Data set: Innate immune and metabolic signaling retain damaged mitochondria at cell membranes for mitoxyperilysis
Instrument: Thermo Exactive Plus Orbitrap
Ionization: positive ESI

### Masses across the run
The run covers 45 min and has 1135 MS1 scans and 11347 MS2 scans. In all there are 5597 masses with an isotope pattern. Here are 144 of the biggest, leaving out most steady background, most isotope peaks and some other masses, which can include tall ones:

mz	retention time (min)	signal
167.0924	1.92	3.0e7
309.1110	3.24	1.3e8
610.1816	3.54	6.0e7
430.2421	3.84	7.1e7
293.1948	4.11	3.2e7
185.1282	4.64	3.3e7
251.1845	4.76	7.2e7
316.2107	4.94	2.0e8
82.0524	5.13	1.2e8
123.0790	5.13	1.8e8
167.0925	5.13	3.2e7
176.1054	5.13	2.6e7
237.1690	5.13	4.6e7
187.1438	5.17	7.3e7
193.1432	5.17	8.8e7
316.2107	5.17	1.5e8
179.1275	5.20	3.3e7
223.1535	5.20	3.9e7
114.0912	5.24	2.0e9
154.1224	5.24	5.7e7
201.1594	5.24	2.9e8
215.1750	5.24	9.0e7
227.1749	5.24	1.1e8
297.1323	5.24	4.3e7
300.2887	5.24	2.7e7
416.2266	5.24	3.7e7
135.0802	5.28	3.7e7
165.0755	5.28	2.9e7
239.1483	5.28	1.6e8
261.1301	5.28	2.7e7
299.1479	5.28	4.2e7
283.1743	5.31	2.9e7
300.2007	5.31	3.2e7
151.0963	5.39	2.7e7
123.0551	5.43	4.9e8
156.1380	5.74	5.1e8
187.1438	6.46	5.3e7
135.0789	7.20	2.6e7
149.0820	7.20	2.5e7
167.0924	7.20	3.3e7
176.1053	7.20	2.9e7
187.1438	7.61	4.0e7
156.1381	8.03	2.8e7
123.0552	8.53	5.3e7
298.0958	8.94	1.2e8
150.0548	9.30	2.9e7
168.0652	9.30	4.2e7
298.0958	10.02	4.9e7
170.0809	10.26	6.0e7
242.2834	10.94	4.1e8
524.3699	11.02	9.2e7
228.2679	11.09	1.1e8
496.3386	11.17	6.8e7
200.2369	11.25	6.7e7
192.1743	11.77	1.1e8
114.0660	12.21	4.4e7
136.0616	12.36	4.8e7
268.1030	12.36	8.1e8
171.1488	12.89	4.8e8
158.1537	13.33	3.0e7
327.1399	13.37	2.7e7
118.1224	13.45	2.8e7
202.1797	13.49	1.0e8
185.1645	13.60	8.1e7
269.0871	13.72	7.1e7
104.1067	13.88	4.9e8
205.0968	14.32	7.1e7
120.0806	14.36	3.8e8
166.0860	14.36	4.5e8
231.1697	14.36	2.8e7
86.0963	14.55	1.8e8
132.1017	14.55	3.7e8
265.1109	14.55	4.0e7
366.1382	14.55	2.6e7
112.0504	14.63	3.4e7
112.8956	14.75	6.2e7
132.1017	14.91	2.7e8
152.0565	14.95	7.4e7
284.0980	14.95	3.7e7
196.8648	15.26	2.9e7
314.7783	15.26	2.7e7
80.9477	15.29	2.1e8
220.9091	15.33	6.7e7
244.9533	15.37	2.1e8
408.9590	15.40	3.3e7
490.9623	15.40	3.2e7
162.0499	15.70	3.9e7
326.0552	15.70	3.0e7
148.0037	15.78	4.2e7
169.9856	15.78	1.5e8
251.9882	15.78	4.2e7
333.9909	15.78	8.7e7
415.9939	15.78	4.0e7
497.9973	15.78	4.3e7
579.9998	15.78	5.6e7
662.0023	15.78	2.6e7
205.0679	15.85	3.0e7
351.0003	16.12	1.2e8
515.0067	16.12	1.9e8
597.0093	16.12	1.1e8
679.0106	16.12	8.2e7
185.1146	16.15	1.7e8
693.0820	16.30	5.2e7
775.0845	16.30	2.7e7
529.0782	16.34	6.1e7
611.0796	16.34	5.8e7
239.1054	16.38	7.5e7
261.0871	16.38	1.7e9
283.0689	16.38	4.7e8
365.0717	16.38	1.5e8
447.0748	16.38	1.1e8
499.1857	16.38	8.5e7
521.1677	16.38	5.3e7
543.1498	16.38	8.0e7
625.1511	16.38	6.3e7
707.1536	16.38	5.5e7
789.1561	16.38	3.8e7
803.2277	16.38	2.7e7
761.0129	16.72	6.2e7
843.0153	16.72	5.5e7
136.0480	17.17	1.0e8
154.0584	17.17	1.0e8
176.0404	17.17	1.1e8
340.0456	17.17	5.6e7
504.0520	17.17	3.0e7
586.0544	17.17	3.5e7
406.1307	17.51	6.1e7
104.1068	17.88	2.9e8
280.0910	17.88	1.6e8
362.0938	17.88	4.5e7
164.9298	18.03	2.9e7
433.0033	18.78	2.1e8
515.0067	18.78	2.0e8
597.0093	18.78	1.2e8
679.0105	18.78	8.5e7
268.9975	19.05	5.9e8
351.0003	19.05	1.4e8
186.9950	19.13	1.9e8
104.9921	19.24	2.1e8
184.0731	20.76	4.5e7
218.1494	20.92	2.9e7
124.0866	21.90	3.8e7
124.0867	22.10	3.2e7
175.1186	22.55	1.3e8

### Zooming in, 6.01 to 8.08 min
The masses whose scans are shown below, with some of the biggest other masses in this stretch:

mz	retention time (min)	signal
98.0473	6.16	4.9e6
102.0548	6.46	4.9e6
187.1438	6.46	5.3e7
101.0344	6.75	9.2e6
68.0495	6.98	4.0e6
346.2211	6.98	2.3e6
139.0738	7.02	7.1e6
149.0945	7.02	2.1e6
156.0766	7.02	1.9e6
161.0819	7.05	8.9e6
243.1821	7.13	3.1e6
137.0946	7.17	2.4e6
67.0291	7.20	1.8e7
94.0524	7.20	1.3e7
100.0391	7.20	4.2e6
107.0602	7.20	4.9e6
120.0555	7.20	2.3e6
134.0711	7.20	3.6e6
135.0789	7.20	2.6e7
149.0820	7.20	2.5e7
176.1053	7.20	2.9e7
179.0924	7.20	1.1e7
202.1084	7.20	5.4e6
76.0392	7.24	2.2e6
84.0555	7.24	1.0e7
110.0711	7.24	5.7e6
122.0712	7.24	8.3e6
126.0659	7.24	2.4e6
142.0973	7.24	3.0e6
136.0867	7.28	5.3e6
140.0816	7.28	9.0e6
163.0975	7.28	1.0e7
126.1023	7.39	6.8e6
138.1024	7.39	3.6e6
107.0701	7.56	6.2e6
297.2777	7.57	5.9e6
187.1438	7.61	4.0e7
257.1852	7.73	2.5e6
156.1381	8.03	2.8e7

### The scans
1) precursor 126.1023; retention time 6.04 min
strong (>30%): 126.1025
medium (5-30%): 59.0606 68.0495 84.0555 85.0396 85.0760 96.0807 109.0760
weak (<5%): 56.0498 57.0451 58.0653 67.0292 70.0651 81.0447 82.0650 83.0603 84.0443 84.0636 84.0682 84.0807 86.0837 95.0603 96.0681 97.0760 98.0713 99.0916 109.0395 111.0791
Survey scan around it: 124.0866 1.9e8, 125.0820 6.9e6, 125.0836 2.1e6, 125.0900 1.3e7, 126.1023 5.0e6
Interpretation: Composition C6H12N3+; not identified further. Estimated probability 1.00.
Fragment ions: m/z 56.0498 C3H6N+ loss of C3H6N2 | m/z 58.0653 C3H8N+ loss of C3H4N2 | m/z 59.0606 C2H7N2+ loss of C4H5N | m/z 67.0292 C3H3N2+ loss of C3H9N | m/z 68.0495 C4H6N+ loss of C2H6N2 | m/z 70.0651 C4H8N+ loss of C2H4N2 | m/z 81.0447 C4H5N2+ loss of C2H7N | m/z 82.0650 C5H8N+ loss of CH4N2 | m/z 83.0603 C4H7N2+ loss of C2H5N | m/z 84.0555 C3H6N3+ loss of C3H6 | m/z 84.0807 C5H10N+ loss of CH2N2 | m/z 85.0760 C4H9N2+ loss of C2H3N | m/z 95.0603 C5H7N2+ loss of CH5N | m/z 97.0760 C5H9N2+ loss of CH3N | m/z 98.0713 C4H8N3+ loss of C2H4 | m/z 99.0916 C5H11N2+ loss of HCN | m/z 109.0760 C6H9N2+ loss of NH3 | m/z 126.1025 C6H12N3+ precursor

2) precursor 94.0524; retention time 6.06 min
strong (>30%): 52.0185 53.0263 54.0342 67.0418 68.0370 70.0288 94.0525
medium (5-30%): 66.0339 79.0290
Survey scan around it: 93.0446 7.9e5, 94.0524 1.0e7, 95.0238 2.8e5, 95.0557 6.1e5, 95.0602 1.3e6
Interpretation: Losses from the precursor: HCN to 67.0418. Fragments with one fitting formula: 79.0290 C4H3N2+, 66.0339 C4H4N+, 54.0342 C3H4N+, 52.0185 C3H2N+.

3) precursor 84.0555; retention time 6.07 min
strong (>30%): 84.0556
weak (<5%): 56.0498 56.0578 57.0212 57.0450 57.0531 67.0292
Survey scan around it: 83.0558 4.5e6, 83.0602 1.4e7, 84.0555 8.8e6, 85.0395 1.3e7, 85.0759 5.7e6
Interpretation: Ion C3H6N3+, likely [M+H]+ of C3H5N3; structure open.

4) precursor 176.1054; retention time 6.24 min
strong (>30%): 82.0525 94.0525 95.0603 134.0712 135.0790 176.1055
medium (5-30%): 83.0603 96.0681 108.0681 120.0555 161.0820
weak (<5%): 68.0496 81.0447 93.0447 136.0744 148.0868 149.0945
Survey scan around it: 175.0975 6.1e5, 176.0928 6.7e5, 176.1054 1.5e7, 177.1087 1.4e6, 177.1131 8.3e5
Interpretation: Fragments with one fitting formula: 161.0820 C8H9N4+, 134.0712 C7H8N3+, 120.0555 C6H6N3+.

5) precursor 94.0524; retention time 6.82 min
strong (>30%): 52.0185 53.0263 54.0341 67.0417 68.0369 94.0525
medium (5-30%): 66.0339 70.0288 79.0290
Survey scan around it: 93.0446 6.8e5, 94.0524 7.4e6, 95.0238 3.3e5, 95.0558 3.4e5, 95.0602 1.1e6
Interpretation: Losses from the precursor: HCN to 67.0417. Fragments with one fitting formula: 79.0290 C4H3N2+, 66.0339 C4H4N+, 54.0341 C3H4N+, 52.0185 C3H2N+.

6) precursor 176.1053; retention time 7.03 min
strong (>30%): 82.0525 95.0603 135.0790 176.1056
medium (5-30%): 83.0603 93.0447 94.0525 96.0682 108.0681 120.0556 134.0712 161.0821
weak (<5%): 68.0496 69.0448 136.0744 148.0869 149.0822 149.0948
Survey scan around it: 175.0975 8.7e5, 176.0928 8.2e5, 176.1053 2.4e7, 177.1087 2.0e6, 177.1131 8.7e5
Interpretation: Fragments with one fitting formula: 161.0821 C8H9N4+, 134.0712 C7H8N3+, 120.0556 C6H6N3+.

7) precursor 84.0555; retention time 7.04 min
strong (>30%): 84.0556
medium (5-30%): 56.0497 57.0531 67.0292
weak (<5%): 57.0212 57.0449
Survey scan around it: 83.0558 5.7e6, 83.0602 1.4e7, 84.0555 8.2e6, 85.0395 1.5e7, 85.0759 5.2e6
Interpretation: Ion C3H6N3+, likely [M+H]+ of C3H5N3; structure open.

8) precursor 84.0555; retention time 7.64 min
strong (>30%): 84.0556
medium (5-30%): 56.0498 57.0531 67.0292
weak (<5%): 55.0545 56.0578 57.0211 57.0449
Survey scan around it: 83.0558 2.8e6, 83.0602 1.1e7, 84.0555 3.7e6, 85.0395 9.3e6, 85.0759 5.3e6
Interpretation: Ion C3H6N3+, likely [M+H]+ of C3H5N3; structure open.

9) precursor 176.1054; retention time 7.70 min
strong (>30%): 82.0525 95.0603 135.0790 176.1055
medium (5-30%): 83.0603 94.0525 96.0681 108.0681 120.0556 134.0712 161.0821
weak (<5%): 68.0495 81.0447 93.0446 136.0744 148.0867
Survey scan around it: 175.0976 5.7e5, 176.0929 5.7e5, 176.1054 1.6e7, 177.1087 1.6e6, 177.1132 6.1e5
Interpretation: Fragments with one fitting formula: 161.0821 C8H9N4+, 134.0712 C7H8N3+, 120.0556 C6H6N3+.

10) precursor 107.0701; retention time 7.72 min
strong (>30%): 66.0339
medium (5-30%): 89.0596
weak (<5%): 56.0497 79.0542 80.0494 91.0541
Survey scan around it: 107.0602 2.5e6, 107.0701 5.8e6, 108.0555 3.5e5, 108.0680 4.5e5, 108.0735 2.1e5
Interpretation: Composition C4H11O3+; not identified further. Some main peaks are unassigned, so the spectrum may be mixed.

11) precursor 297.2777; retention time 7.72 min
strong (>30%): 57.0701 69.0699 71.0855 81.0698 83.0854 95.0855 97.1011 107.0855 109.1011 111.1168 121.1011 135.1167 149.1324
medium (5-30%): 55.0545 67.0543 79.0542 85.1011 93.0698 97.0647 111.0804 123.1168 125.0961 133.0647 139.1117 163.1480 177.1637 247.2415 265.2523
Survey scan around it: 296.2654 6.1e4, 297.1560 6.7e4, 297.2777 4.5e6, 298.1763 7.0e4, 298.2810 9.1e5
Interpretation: Tentatively the lipid FA 18:1 methyl ester (C19H36O2, [M+H]+). Estimated probability 0.65.
Fragment ions: m/z 55.0545 C4H7+ | m/z 57.0701 C4H9+ | m/z 67.0543 C5H7+ | m/z 69.0699 C5H9+ | m/z 71.0855 C5H11+ | m/z 79.0542 C6H7+ | m/z 81.0698 C6H9+ | m/z 83.0854 C6H11+ | m/z 85.1011 C6H13+ | m/z 93.0698 C7H9+ | m/z 95.0855 C7H11+ | m/z 97.0647 C6H9O+ | m/z 97.1011 C7H13+ | m/z 107.0855 C8H11+ | m/z 109.1011 C8H13+ | m/z 111.0804 C7H11O+ | m/z 111.1168 C8H15+ | m/z 121.1011 C9H13+ | m/z 123.1168 C9H15+ | m/z 125.0961 C8H13O+ | m/z 135.1167 C10H15+ | m/z 139.1117 C9H15O+ | m/z 149.1324 C11H17+ | m/z 163.1480 C12H19+ | m/z 247.2415 C18H31+ | m/z 265.2523 C18H33O+ loss of CH4O

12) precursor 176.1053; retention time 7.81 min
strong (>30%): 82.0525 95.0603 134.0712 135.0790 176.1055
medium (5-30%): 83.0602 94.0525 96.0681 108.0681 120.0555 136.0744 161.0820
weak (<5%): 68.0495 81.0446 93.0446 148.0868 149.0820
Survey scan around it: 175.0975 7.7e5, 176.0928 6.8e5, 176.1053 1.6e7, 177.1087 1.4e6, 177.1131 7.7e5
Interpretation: Fragments with one fitting formula: 161.0820 C8H9N4+, 134.0712 C7H8N3+, 120.0555 C6H6N3+.

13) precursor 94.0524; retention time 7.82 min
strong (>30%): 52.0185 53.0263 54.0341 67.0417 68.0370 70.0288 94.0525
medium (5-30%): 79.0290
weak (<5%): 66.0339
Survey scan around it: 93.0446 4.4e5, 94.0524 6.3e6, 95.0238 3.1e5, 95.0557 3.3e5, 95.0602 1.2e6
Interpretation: Losses from the precursor: HCN to 67.0417. Fragments with one fitting formula: 79.0290 C4H3N2+, 54.0341 C3H4N+, 52.0185 C3H2N+.

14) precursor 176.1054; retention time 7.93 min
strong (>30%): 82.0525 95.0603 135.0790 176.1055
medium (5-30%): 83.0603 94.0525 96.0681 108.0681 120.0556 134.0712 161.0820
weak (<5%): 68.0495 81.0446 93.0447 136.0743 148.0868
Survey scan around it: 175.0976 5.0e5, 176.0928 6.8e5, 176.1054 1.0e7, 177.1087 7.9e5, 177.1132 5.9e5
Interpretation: Fragments with one fitting formula: 161.0820 C8H9N4+, 134.0712 C7H8N3+, 120.0556 C6H6N3+.

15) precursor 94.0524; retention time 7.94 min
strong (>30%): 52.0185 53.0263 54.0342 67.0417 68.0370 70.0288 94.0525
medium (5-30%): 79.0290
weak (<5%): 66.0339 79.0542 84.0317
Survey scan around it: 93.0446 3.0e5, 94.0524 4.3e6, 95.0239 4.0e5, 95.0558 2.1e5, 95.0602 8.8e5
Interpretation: Losses from the precursor: HCN to 67.0417. Fragments with one fitting formula: 79.0290 C4H3N2+, 54.0342 C3H4N+, 52.0185 C3H2N+.

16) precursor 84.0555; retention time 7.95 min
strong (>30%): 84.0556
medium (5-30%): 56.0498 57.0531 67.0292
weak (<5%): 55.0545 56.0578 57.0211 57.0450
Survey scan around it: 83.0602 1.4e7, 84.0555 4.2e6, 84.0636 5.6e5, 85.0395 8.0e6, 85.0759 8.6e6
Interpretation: Ion C3H6N3+, likely [M+H]+ of C3H5N3; structure open.

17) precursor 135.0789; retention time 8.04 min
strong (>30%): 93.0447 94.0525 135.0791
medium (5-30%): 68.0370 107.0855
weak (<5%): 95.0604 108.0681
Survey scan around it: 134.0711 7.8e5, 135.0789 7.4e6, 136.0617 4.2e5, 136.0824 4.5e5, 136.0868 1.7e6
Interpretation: Losses from the precursor: CO to 107.0855. Fragments with one fitting formula: 107.0855 C8H11+, 93.0447 C5H5N2+.

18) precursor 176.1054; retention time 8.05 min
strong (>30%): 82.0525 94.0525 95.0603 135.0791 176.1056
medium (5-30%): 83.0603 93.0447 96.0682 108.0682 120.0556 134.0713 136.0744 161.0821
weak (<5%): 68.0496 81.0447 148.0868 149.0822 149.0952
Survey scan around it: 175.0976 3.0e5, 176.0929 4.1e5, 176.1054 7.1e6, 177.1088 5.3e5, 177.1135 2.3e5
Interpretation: Fragments with one fitting formula: 161.0821 C8H9N4+, 134.0713 C7H8N3+, 120.0556 C6H6N3+.

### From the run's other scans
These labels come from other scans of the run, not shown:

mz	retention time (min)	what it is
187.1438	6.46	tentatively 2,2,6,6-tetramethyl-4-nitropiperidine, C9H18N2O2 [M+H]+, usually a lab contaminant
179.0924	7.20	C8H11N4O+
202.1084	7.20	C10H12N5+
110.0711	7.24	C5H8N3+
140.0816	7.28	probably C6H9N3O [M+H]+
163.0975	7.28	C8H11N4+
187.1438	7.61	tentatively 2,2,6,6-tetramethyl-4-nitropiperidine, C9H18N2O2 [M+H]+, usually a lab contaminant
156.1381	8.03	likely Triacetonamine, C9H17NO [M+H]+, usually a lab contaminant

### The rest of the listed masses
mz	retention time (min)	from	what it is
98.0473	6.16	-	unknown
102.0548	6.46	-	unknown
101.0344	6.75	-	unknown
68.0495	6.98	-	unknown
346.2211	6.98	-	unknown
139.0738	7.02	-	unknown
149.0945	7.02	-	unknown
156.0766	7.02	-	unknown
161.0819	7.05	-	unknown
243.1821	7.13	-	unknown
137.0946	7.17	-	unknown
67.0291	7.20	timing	probably [M+H-NH3]+ of the molecule that gives 84.0555 (C3H5N3)
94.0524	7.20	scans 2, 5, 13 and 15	unknown
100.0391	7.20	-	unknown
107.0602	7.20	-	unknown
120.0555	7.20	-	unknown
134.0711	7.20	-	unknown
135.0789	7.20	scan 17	unknown
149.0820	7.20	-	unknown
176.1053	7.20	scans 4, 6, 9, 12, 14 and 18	unknown
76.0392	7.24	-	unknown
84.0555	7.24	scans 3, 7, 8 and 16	probably C3H5N3 [M+H]+
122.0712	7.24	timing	probably [M+H-H2O]+ of the molecule that gives 140.0816 (C6H9N3O)
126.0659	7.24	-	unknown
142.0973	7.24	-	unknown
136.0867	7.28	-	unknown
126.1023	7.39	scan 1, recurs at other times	C6H12N3+ (perhaps background, or a peak's tail)
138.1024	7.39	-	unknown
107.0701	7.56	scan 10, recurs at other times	probably C4H11O3+ (the spectrum may be mixed) (perhaps background, or a peak's tail)
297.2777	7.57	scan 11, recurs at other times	tentatively FA 18:1 methyl ester, C19H36O2 [M+H]+ (perhaps background, or a peak's tail)
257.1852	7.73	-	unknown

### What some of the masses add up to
- At 7.24 min, 2 masses probably come from one molecule, C3H5N3: 84.0555 [M+H]+ and 67.0291 [M+H-NH3]+.
- At 7.28 min, 2 masses probably come from one molecule, C6H9N3O: 140.0816 [M+H]+ and 122.0712 [M+H-H2O]+.